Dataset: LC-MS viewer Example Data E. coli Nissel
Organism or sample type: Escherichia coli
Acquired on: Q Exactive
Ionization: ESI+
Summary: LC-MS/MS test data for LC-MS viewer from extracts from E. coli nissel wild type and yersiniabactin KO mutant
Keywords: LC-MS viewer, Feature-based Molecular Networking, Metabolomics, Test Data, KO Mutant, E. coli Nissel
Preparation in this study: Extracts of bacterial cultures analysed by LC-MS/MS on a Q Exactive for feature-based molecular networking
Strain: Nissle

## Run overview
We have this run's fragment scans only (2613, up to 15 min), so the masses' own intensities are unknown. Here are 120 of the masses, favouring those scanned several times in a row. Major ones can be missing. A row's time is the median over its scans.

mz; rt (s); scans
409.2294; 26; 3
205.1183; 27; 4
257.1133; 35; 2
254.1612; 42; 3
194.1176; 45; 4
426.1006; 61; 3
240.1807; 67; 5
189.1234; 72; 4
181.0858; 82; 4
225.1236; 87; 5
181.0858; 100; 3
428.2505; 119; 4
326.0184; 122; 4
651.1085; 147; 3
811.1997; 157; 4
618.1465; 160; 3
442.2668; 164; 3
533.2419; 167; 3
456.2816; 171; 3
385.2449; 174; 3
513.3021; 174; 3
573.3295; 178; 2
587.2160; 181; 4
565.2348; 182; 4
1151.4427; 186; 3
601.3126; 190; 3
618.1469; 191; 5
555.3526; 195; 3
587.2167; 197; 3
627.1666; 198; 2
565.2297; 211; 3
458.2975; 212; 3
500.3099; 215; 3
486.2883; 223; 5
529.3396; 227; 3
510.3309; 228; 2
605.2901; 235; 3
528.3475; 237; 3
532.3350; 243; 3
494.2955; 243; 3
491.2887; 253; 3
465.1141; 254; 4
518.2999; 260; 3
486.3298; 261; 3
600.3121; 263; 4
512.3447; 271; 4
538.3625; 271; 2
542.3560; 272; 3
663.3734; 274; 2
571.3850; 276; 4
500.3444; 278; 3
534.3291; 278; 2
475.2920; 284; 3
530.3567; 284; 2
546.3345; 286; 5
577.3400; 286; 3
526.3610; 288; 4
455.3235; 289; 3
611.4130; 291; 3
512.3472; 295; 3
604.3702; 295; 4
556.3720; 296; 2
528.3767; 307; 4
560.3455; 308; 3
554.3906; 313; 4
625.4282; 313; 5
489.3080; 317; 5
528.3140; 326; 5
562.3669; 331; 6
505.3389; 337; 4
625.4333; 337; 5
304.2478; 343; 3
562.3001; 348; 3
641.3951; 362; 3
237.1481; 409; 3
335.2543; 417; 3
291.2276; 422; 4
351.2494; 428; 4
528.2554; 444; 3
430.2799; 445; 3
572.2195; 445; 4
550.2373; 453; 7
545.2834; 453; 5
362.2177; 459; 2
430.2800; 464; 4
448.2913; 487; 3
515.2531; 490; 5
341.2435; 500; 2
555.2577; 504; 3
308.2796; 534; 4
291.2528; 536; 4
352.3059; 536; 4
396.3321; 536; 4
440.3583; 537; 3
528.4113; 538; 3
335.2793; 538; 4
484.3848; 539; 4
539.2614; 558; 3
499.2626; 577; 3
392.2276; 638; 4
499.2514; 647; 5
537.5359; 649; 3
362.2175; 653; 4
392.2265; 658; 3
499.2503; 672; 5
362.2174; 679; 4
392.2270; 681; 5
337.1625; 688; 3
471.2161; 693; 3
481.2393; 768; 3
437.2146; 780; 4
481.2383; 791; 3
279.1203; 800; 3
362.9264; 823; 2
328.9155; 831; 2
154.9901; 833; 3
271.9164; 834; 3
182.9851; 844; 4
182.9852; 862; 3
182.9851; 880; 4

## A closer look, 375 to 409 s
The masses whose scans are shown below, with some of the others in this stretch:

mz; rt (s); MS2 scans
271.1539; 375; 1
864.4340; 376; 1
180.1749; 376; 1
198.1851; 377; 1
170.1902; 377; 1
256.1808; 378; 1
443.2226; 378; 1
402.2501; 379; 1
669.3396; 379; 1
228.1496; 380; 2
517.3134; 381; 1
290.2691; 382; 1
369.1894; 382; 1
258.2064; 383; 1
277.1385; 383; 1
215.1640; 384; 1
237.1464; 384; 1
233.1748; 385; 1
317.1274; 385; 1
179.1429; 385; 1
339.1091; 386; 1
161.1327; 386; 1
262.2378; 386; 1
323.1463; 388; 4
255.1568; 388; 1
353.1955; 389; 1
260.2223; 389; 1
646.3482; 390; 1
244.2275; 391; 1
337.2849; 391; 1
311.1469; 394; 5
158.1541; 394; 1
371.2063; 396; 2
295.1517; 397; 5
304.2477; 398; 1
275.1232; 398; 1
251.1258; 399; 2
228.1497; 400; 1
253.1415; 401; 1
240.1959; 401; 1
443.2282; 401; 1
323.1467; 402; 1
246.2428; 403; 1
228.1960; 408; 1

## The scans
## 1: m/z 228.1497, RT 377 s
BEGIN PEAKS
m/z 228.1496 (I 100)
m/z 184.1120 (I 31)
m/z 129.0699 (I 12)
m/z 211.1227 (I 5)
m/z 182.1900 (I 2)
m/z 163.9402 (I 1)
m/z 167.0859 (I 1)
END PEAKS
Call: Composition C14H18N3+; not identified further. (p = 0.99).
Annotated peaks: 228.1496 precursor; 211.1227 C14H15N2+ (NH3 lost); 184.1120 C13H14N+ (CH4N2 lost); 129.0699 C10H9+ (C4H9N3 lost)

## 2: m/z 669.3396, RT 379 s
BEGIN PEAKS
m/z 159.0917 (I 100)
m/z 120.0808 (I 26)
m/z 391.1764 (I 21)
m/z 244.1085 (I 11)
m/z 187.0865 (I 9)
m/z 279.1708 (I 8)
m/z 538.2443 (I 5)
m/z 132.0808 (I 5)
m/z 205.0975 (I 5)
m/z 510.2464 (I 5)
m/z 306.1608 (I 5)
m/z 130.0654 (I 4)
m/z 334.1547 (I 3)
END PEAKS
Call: C37H45N6O6+; most likely C37H44N6O6 as [M+H]+. No structure assigned. (p = 1.00).
Annotated peaks: 538.2443 C31H32N5O4+; 391.1764 C22H23N4O3+; 306.1608 C19H20N3O+; 279.1708 C15H23N2O3+; 244.1085 C13H14N3O2+; 205.0975 C11H13N2O2+; 187.0865 C11H11N2O+; 159.0917 C10H11N2+; 132.0808 C9H10N+; 130.0654 C9H8N+; 120.0808 C8H10N+

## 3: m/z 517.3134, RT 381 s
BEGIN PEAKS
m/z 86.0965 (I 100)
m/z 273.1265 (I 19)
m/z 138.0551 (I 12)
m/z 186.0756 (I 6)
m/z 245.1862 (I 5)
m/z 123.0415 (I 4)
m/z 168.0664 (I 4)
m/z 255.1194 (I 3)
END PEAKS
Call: By mass alone: 138.0551 C7H8NO2+, 86.0965 C5H12N+. Often a marker: 86.0965 (leucine or isoleucine immonium); isomers are possible.

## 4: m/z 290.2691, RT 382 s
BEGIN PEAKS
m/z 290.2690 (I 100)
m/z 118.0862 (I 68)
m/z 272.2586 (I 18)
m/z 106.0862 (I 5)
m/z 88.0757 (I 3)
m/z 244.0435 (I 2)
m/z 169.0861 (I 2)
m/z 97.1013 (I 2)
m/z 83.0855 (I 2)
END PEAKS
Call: C16H36NO3+; most likely C16H35NO3 as [M+H]+. No structure assigned. (p = 0.94).
Annotated peaks: 290.2690 precursor; 272.2586 C16H34NO2+ (H2O lost); 118.0862 C5H12NO2+; 106.0862 C4H12NO2+; 88.0757 C4H10NO+

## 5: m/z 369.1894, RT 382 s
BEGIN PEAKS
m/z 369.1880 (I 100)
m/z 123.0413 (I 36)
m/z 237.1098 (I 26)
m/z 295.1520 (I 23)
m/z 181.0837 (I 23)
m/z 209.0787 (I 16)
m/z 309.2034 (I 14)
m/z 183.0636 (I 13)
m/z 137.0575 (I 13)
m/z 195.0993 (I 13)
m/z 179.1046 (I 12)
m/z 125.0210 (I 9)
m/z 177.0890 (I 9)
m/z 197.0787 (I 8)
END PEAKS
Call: C17H30NaO7+; most likely C17H30O7 as [M+Na]+. No structure assigned. (p = 0.77).
Annotated peaks: 369.1880 precursor; 295.1520 C14H24NaO5+ (C3H6O2 lost); 237.1098 C11H18NaO4+; 209.0787 C9H14NaO4+; 197.0787 C8H14NaO4+; 195.0993 C9H16NaO3+; 183.0636 C7H12NaO4+; 181.0837 C8H14NaO3+; 179.1046 C9H16NaO2+; 177.0890 C9H14NaO2+; 137.0575 C6H10NaO2+; 125.0210 C4H6NaO3+; 123.0413 C5H8NaO2+

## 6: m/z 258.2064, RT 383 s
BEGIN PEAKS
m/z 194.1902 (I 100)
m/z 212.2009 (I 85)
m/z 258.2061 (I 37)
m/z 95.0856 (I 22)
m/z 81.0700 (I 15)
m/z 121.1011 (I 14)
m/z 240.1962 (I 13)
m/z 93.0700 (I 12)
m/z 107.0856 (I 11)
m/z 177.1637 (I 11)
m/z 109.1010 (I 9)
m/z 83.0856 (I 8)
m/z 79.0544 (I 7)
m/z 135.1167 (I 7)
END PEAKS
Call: C14H28NO3+; most likely C14H27NO3 as [M+H]+. No structure assigned. (p = 0.96).
Ranked candidates for C14H27NO3 [M+H]+: 2-amino-3-oxotetradecanoic acid, CCCCCCCCCCCC(=O)C(N)C(=O)O, p=0.13; something else, p=0.87
Annotated peaks: 258.2061 precursor; 240.1962 C14H26NO2+ (H2O lost); 212.2009 C13H26NO+ (CH2O2 lost); 194.1902 C13H24N+ (CH2O2 + H2O lost); 177.1637 C13H21+; 135.1167 C10H15+; 121.1011 C9H13+; 109.1010 C8H13+; 107.0856 C8H11+; 95.0856 C7H11+; 93.0700 C7H9+; 83.0856 C6H11+; 81.0700 C6H9+; 79.0544 C6H7+

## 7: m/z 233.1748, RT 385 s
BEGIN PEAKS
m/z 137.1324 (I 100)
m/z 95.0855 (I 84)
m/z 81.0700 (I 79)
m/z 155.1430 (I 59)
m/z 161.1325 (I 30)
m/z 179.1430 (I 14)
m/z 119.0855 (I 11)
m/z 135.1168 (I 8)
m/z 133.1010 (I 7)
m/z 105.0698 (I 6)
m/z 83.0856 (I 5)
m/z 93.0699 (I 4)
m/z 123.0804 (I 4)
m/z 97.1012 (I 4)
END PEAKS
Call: C12H25O4+; most likely C12H24O4 as [M+H]+. No structure assigned. (p = 0.99).
Ranked candidates for C12H24O4 [M+H]+: 3,11-Dihydroxydodecanoic acid, CC(O)CCCCCCCC(O)CC(=O)O, p=0.04; 3,12-dihydroxylauric acid, O=C(O)CC(O)CCCCCCCCCO, p=0.03; 3,9-dihydroxydodecanoic acid, CCCC(O)CCCCCC(O)CC(=O)O, p=0.03; something else, p=0.90
Annotated peaks: 179.1430 C12H19O+ (3 H2O lost); 161.1325 C12H17+; 155.1430 C10H19O+ (C2H6O3 lost); 137.1324 C10H17+; 135.1168 C10H15+; 133.1010 C10H13+; 123.0804 C8H11O+; 119.0855 C9H11+; 105.0698 C8H9+; 95.0855 C7H11+; 93.0699 C7H9+; 83.0856 C6H11+; 81.0700 C6H9+

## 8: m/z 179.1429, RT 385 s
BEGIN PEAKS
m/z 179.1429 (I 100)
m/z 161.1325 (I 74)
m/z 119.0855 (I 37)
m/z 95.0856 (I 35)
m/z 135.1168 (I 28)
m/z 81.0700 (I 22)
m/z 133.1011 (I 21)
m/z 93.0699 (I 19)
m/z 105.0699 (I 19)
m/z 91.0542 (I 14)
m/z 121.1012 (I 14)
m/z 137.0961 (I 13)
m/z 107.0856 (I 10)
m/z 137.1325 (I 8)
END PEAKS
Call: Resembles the [M+H-2H2O]+ spectrum of 10-Hydroxydecanoic acid (O=C(O)CCCCCCCCCO, m/z 153.1274); the precursor differs by +C2H2. That gives C12H19O+. Reads as C2H2 more (two carbons and a double bond).
Annotated peaks: 179.1429 precursor; 161.1325 C12H17+ (H2O lost); 137.1325 C10H17+ (C2H2O lost); 137.0961 C9H13O+ (C3H6 lost); 135.1168 C10H15+ (C2H4O lost); 133.1011 C10H13+ (C2H6O lost); 121.1012 C9H13+ (C3H6O lost); 119.0855 C9H11+ (C3H8O lost); 107.0856 C8H11+ (C4H8O lost); 105.0699 C8H9+ (C4H10O lost); 95.0856 C7H11+ (C5H8O lost); 93.0699 C7H9+ (C5H10O lost); 91.0542 C7H7+ (C5H12O lost); 81.0700 C6H9+ (C6H10O lost)

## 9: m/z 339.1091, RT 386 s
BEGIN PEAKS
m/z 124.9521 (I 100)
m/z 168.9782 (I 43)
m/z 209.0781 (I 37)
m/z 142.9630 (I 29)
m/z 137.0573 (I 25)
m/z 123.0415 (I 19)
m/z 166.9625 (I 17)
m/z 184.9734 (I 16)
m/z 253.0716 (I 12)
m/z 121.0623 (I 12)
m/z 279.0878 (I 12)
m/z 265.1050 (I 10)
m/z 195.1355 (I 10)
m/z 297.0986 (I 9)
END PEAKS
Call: Precursor loses C2H4O2 to 279.0878.

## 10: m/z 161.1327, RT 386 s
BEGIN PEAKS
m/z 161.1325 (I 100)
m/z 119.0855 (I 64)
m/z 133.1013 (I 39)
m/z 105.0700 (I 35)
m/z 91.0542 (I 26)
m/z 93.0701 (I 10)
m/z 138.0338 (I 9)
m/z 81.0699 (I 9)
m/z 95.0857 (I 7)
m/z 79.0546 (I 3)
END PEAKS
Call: Composition C12H17+; not identified further. Possibly formed in the source. (p = 0.99).
Annotated peaks: 161.1325 precursor; 133.1013 C10H13+ (C2H4 lost); 119.0855 C9H11+ (C3H6 lost); 105.0700 C8H9+ (C4H8 lost); 95.0857 C7H11+ (C5H6 lost); 93.0701 C7H9+ (C5H8 lost); 91.0542 C7H7+ (C5H10 lost); 81.0699 C6H9+ (C6H8 lost); 79.0546 C6H7+ (C6H10 lost)

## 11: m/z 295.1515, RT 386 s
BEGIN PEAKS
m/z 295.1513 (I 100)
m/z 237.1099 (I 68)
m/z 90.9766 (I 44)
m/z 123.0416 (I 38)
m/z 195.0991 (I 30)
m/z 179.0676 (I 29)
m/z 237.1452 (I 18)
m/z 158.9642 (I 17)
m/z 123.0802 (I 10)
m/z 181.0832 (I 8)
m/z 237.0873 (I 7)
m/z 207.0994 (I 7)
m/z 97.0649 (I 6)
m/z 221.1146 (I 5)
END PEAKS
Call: Best ion formula, uncertain: C14H24NaO5+. (p = 0.58).
Annotated peaks: 295.1513 precursor; 237.1452 C12H22NaO3+ (C2H2O2 lost); 237.1099 C11H18NaO4+ (C3H6O lost); 221.1146 C11H18NaO3+ (C3H6O2 lost); 207.0994 C10H16NaO3+ (C4H8O2 lost); 195.0991 C9H16NaO3+; 181.0832 C8H14NaO3+; 179.0676 C8H12NaO3+; 123.0802 C8H11O+; 123.0416 C5H8NaO2+; 97.0649 C6H9O+

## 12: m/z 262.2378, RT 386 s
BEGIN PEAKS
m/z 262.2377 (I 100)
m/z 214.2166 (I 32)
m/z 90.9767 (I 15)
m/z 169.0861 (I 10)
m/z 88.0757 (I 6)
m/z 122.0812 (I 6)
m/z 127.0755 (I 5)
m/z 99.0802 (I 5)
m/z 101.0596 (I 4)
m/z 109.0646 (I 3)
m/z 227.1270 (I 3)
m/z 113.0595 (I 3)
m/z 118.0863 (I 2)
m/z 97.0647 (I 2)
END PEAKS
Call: Best ion formula, uncertain: C14H32NO3+. (p = 0.69).
Ranked candidates for C14H32NO3 [M]+: CCCCCCCCCC[N+](O)(CCO)CCO (in silico), p=0.14; something else, p=0.86
Annotated peaks: 262.2377 precursor; 214.2166 C13H28NO+ (CH4O2 lost); 127.0755 C7H11O2+; 122.0812 C4H12NO3+; 118.0863 C5H12NO2+; 113.0595 C6H9O2+; 109.0646 C7H9O+; 101.0596 C5H9O2+; 99.0802 C6H11O+; 97.0647 C6H9O+; 88.0757 C4H10NO+

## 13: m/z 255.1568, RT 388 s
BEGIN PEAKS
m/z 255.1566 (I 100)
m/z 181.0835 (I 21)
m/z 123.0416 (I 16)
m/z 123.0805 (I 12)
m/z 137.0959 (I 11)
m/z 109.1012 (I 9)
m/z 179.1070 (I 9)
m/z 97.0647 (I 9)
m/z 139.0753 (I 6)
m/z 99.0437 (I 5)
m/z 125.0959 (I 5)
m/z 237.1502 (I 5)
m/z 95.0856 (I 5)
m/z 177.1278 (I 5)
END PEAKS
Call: Elutes with scan 7, and the two masses fit one molecule, C12H24O4, as [M+H]+ there and [M+Na]+ here. So this ion is probably C12H24NaO4+.
Annotated peaks: 255.1566 precursor; 181.0835 C8H14NaO3+ (C4H10O lost); 177.1278 C12H17O+; 139.0753 C8H11O2+; 137.0959 C9H13O+; 125.0959 C8H13O+; 123.0805 C8H11O+; 123.0416 C5H8NaO2+; 109.1012 C8H13+; 99.0437 C5H7O2+; 97.0647 C6H9O+; 95.0856 C7H11+

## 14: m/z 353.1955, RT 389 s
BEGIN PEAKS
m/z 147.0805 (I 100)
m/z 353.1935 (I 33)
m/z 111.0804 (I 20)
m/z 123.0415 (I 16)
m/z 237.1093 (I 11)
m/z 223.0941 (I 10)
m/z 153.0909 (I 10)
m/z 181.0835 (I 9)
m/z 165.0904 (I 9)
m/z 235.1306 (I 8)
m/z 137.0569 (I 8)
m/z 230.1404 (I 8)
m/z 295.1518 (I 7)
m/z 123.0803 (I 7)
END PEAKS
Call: Best ion formula, uncertain: C19H29O6+. Another ion of the same compound would help confirm this. (p = 0.82).
Annotated peaks: 353.1935 precursor; 165.0904 C10H13O2+; 153.0909 C9H13O2+; 147.0805 C10H11O+; 123.0803 C8H11O+; 111.0804 C7H11O+

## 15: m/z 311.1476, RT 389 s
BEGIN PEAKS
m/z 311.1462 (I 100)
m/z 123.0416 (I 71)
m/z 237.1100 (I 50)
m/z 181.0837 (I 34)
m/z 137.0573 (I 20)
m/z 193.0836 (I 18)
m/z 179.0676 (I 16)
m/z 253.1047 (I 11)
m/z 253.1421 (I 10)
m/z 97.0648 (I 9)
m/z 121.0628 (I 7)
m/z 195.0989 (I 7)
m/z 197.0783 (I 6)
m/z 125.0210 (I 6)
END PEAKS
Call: C14H24NaO6+; most likely C14H24O6 as [M+Na]+. No structure assigned. (p = 0.86).
Annotated peaks: 311.1462 precursor; 253.1421 C12H22NaO4+ (C2H2O2 lost); 253.1047 C11H18NaO5+ (C3H6O lost); 237.1100 C11H18NaO4+ (C3H6O2 lost); 197.0783 C8H14NaO4+; 195.0989 C9H16NaO3+; 193.0836 C9H14NaO3+; 181.0837 C8H14NaO3+; 179.0676 C8H12NaO3+; 137.0573 C6H10NaO2+; 125.0210 C4H6NaO3+; 123.0416 C5H8NaO2+; 121.0628 C6H10NaO+; 97.0648 C6H9O+

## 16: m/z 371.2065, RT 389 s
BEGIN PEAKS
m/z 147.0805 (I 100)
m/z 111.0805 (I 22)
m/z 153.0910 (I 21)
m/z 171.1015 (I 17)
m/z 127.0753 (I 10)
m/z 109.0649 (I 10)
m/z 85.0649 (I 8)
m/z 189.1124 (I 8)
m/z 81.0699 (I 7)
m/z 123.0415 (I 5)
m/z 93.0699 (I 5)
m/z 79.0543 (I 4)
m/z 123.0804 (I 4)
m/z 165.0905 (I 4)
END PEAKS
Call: C19H31O7+; most likely C19H30O7 as [M+H]+. No structure assigned. (p = 0.98).
Annotated peaks: 189.1124 C9H17O4+; 171.1015 C9H15O3+; 153.0910 C9H13O2+; 147.0805 C10H11O+; 127.0753 C7H11O2+; 111.0805 C7H11O+; 109.0649 C7H9O+; 93.0699 C7H9+; 85.0649 C5H9O+; 81.0699 C6H9+; 79.0543 C6H7+

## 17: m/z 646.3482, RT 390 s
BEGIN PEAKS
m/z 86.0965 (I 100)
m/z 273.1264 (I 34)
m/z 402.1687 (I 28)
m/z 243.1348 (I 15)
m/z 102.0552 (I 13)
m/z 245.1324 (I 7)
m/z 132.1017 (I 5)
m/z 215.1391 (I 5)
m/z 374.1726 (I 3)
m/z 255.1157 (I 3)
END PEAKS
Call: By mass alone: 102.0552 C4H8NO2+, 86.0965 C5H12N+. Often a marker: 86.0965 (leucine or isoleucine immonium); isomers are possible.

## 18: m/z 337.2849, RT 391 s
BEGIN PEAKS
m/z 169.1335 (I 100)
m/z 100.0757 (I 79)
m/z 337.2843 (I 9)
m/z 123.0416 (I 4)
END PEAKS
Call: Best ion formula, uncertain: C20H37N2O2+. (p = 0.68).
Annotated peaks: 337.2843 precursor; 169.1335 C9H17N2O+; 100.0757 C5H10NO+

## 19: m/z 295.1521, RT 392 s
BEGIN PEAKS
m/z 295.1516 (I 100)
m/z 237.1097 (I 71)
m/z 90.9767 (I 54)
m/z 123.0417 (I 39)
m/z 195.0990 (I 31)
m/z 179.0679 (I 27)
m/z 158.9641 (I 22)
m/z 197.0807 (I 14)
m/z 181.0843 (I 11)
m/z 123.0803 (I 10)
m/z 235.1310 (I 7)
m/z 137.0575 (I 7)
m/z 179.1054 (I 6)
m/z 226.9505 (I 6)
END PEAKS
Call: Best ion formula, uncertain: C14H24NaO5+. (p = 0.58).
Annotated peaks: 295.1516 precursor; 237.1097 C11H18NaO4+ (C3H6O lost); 235.1310 C12H20NaO3+ (C2H4O2 lost); 197.0807 C10H13O4+; 195.0990 C9H16NaO3+; 181.0843 C8H14NaO3+; 179.0679 C8H12NaO3+; 137.0575 C6H10NaO2+; 123.0803 C8H11O+; 123.0417 C5H8NaO2+

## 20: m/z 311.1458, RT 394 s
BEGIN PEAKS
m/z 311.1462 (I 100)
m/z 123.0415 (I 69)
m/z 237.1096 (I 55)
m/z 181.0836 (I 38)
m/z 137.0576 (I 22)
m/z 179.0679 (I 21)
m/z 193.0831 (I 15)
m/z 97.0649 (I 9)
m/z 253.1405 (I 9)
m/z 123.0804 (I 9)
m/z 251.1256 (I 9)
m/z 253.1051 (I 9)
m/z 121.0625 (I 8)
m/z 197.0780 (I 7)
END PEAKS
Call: C14H24NaO6+; most likely C14H24O6 as [M+Na]+. No structure assigned. (p = 0.85).
Annotated peaks: 311.1462 precursor; 253.1405 C12H22NaO4+ (C2H2O2 lost); 253.1051 C11H18NaO5+ (C3H6O lost); 251.1256 C12H20NaO4+ (C2H4O2 lost); 237.1096 C11H18NaO4+ (C3H6O2 lost); 197.0780 C8H14NaO4+; 193.0831 C9H14NaO3+; 181.0836 C8H14NaO3+; 179.0679 C8H12NaO3+; 137.0576 C6H10NaO2+; 123.0804 C8H11O+; 123.0415 C5H8NaO2+; 121.0625 C6H10NaO+; 97.0649 C6H9O+

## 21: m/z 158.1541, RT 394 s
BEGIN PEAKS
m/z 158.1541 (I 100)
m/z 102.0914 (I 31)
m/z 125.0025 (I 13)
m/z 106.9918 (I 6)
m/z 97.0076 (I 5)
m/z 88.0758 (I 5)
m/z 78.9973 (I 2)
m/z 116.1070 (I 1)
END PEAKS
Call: C9H20NO+; most likely C9H19NO as [M+H]+. No structure assigned. (p = 0.82).
Annotated peaks: 158.1541 precursor; 102.0914 C5H12NO+ (C4H8 lost); 88.0758 C4H10NO+ (C5H10 lost)

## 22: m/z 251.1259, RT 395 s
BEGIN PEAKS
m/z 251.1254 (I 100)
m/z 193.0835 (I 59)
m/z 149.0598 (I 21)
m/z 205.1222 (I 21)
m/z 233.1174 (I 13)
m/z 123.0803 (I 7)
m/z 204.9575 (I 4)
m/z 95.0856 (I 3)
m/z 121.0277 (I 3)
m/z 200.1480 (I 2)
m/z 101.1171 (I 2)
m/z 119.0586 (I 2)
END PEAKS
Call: C12H20NaO4+; most likely C12H20O4 as [M+Na]+. No structure assigned. (p = 0.71).
Annotated peaks: 251.1254 precursor; 193.0835 C9H14NaO3+ (C3H6O lost); 149.0598 C9H9O2+; 123.0803 C8H11O+; 121.0277 C7H5O2+; 95.0856 C7H11+

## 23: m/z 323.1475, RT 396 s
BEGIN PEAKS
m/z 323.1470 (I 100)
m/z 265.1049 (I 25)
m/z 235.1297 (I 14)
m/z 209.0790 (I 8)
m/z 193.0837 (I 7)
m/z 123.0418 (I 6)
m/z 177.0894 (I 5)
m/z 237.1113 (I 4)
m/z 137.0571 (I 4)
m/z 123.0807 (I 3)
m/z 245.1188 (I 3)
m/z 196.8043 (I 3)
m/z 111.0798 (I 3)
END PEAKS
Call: C15H24NaO6+; most likely C15H24O6 as [M+Na]+. No structure assigned. (p = 0.86).
Annotated peaks: 323.1470 precursor; 265.1049 C12H18NaO5+ (C3H6O lost); 237.1113 C13H17O4+; 235.1297 C12H20NaO3+ (C3H4O3 lost); 209.0790 C9H14NaO4+; 193.0837 C9H14NaO3+; 177.0894 C9H14NaO2+; 137.0571 C6H10NaO2+; 123.0807 C8H11O+; 123.0418 C5H8NaO2+; 111.0798 C7H11O+

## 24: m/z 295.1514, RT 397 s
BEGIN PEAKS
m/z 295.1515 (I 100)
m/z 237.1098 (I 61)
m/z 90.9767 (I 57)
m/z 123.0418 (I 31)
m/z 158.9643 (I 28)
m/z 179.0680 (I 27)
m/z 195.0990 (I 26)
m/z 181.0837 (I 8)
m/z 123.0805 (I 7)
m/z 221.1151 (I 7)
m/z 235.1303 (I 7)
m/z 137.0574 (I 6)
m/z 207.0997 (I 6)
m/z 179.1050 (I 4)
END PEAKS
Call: Best ion formula, uncertain: C14H24NaO5+. (p = 0.58).
Annotated peaks: 295.1515 precursor; 237.1098 C11H18NaO4+ (C3H6O lost); 235.1303 C12H20NaO3+ (C2H4O2 lost); 221.1151 C11H18NaO3+ (C3H6O2 lost); 207.0997 C10H16NaO3+ (C4H8O2 lost); 195.0990 C9H16NaO3+; 181.0837 C8H14NaO3+; 179.1050 C9H16NaO2+; 179.0680 C8H12NaO3+; 137.0574 C6H10NaO2+; 123.0805 C8H11O+; 123.0418 C5H8NaO2+

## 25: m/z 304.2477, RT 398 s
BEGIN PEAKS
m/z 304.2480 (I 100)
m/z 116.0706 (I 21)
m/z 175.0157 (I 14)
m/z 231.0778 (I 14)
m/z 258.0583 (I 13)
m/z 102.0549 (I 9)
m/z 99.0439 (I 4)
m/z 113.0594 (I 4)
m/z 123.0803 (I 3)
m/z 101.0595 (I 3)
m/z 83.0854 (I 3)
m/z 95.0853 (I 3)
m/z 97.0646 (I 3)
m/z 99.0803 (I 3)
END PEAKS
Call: By mass alone: 116.0706 C5H10NO2+, 102.0549 C4H8NO2+, 101.0595 C5H9O2+, 99.0803 C6H11O+, 99.0439 C5H7O2+, 97.0646 C6H9O+, 95.0853 C7H11+, 83.0854 C6H11+.

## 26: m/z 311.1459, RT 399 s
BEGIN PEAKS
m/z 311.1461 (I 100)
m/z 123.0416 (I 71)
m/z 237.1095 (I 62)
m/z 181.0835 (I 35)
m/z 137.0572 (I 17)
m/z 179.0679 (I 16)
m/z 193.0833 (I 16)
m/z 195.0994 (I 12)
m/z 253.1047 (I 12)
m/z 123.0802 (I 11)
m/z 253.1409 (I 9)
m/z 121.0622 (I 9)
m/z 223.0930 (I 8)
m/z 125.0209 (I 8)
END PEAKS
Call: C14H24NaO6+; most likely C14H24O6 as [M+Na]+. No structure assigned. (p = 0.85).
Annotated peaks: 311.1461 precursor; 253.1409 C12H22NaO4+ (C2H2O2 lost); 253.1047 C11H18NaO5+ (C3H6O lost); 237.1095 C11H18NaO4+ (C3H6O2 lost); 195.0994 C9H16NaO3+; 193.0833 C9H14NaO3+; 181.0835 C8H14NaO3+; 179.0679 C8H12NaO3+; 137.0572 C6H10NaO2+; 125.0209 C4H6NaO3+; 123.0802 C8H11O+; 123.0416 C5H8NaO2+; 121.0622 C6H10NaO+

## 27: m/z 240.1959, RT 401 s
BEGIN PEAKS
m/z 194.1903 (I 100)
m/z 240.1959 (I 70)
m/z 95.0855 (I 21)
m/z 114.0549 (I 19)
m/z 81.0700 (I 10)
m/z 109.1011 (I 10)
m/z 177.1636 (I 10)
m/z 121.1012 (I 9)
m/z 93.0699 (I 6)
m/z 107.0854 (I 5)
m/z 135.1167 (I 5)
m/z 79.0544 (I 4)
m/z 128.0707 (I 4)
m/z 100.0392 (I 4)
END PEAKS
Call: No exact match. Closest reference: *NCC(=O)O with * = one 10:1 alkyl chain ([M+H]+ 214.1802), shifted by +26.0157 (+C2H2). That gives C14H25NO2 ([M+H]+). The formula is firmer than the structure.
Annotated peaks: 240.1959 precursor; 194.1903 C13H24N+ (CH2O2 lost); 121.1012 C9H13+; 114.0549 C5H8NO2+; 109.1011 C8H13+; 107.0854 C8H11+; 95.0855 C7H11+; 81.0700 C6H9+

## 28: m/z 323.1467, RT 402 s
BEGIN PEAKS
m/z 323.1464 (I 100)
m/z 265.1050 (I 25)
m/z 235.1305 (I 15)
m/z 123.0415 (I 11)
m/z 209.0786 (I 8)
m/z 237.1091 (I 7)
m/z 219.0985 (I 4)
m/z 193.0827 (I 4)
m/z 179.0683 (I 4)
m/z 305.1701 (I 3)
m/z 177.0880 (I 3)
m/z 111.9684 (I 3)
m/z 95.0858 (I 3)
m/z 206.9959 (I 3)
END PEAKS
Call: C15H24NaO6+; most likely C15H24O6 as [M+Na]+. No structure assigned. (p = 0.84).
Annotated peaks: 323.1464 precursor; 265.1050 C12H18NaO5+ (C3H6O lost); 237.1091 C11H18NaO4+ (C4H6O2 lost); 235.1305 C12H20NaO3+ (C3H4O3 lost); 219.0985 C11H16NaO3+; 209.0786 C9H14NaO4+; 193.0827 C9H14NaO3+; 179.0683 C8H12NaO3+; 177.0880 C9H14NaO2+; 123.0415 C5H8NaO2+; 95.0858 C7H11+

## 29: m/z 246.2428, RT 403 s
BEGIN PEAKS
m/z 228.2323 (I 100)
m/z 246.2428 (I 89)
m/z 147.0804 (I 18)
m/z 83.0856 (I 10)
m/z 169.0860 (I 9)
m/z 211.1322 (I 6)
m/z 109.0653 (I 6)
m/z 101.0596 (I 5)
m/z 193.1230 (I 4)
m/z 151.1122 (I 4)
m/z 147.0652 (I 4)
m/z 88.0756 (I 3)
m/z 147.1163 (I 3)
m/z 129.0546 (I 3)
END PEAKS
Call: C14H32NO2+; most likely C14H31NO2 as [M+H]+. No structure assigned. (p = 0.86).
Ranked candidates for C14H28O2 [M+NH4]+: Myristic acid, CCCCCCCCCCCCCC(=O)O, p=0.10; something else, p=0.90
Annotated peaks: 246.2428 precursor; 228.2323 C14H30NO+ (H2O lost); 101.0596 C5H9O2+; 83.0856 C6H11+

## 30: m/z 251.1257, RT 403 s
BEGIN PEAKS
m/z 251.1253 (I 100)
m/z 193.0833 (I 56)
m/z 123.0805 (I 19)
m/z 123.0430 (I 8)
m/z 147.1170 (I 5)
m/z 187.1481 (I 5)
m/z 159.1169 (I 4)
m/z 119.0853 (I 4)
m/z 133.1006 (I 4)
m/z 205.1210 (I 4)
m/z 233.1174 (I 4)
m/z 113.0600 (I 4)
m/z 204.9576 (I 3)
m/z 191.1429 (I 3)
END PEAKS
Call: C12H20NaO4+; most likely C12H20O4 as [M+Na]+. No structure assigned. (p = 0.70).
Annotated peaks: 251.1253 precursor; 193.0833 C9H14NaO3+ (C3H6O lost); 159.1169 C12H15+; 147.1170 C11H15+; 133.1006 C10H13+; 123.0805 C8H11O+; 119.0853 C9H11+; 113.0600 C6H9O2+

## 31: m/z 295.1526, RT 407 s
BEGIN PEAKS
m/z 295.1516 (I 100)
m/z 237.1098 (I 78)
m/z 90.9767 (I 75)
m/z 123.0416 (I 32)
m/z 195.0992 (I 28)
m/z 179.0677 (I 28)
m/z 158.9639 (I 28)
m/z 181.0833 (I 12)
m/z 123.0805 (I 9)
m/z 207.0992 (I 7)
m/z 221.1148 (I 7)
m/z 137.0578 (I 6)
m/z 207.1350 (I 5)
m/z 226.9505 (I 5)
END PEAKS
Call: Best ion formula, uncertain: C14H24NaO5+. (p = 0.58).
Annotated peaks: 295.1516 precursor; 237.1098 C11H18NaO4+ (C3H6O lost); 221.1148 C11H18NaO3+ (C3H6O2 lost); 207.1350 C11H20NaO2+ (C3H4O3 lost); 207.0992 C10H16NaO3+ (C4H8O2 lost); 195.0992 C9H16NaO3+; 181.0833 C8H14NaO3+; 179.0677 C8H12NaO3+; 137.0578 C6H10NaO2+; 123.0805 C8H11O+; 123.0416 C5H8NaO2+

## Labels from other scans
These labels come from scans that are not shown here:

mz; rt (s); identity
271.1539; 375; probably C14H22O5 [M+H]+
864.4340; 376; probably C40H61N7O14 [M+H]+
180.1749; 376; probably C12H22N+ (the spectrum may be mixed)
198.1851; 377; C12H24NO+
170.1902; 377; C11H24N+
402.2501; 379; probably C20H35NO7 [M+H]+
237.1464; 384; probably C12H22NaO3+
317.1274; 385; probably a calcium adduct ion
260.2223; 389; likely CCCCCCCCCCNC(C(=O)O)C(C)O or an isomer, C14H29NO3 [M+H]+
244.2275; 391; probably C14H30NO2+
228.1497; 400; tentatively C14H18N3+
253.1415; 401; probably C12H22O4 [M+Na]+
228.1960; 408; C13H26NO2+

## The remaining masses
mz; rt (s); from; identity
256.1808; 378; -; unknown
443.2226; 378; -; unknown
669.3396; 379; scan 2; probably C37H44N6O6 [M+H]+
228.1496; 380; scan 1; C14H18N3+
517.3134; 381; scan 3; unknown
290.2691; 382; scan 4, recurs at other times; probably C16H35NO3 [M+H]+ (perhaps background, or a peak's tail)
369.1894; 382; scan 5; probably C17H30O7 [M+Na]+
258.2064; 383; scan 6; probably C14H27NO3 [M+H]+
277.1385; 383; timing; probably [M+2Na-H]+ of the molecule that gives 233.1748 (C12H24O4)
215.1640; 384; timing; probably [M+H-H2O]+ of the molecule that gives 233.1748 (C12H24O4)
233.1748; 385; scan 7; probably C12H24O4 [M+H]+
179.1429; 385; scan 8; C12H19O+
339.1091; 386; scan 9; unknown
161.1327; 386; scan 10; C12H17+
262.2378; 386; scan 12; tentatively C14H32NO3+
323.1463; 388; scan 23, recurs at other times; probably C15H24O6 [M+Na]+ (perhaps background, or a peak's tail)
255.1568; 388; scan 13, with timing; probably [M+Na]+ of the molecule that gives 233.1748 (C12H24O4)
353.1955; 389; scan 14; tentatively C19H29O6+
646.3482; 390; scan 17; unknown
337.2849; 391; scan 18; tentatively C20H37N2O2+
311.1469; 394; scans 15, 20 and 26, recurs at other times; probably C14H24O6 [M+Na]+ (perhaps background, or a peak's tail)
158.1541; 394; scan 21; probably C9H19NO [M+H]+
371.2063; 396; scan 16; probably C19H30O7 [M+H]+
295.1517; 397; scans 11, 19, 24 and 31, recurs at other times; tentatively C14H24NaO5+ (perhaps background, or a peak's tail)
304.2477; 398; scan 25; unknown
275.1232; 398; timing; probably [M+2Na-H]+ of the molecule that gives 253.1415 (C12H22O4)
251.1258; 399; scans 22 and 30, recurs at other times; probably C12H20O4 [M+Na]+ (perhaps background, or a peak's tail)
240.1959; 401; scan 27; probably C14H25NO2 [M+H]+
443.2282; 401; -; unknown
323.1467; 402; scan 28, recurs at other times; probably C15H24O6 [M+Na]+ (perhaps background, or a peak's tail)
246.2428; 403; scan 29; probably C14H31NO2 [M+H]+

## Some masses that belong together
- At 385 s, 4 masses probably come from one molecule, C12H24O4: 233.1748 [M+H]+, 255.1568 [M+Na]+, 215.1640 [M+H-H2O]+ and 277.1385 [M+2Na-H]+.
- At 401 s, 2 masses probably come from one molecule, C12H22O4: 253.1415 [M+Na]+ and 275.1232 [M+2Na-H]+.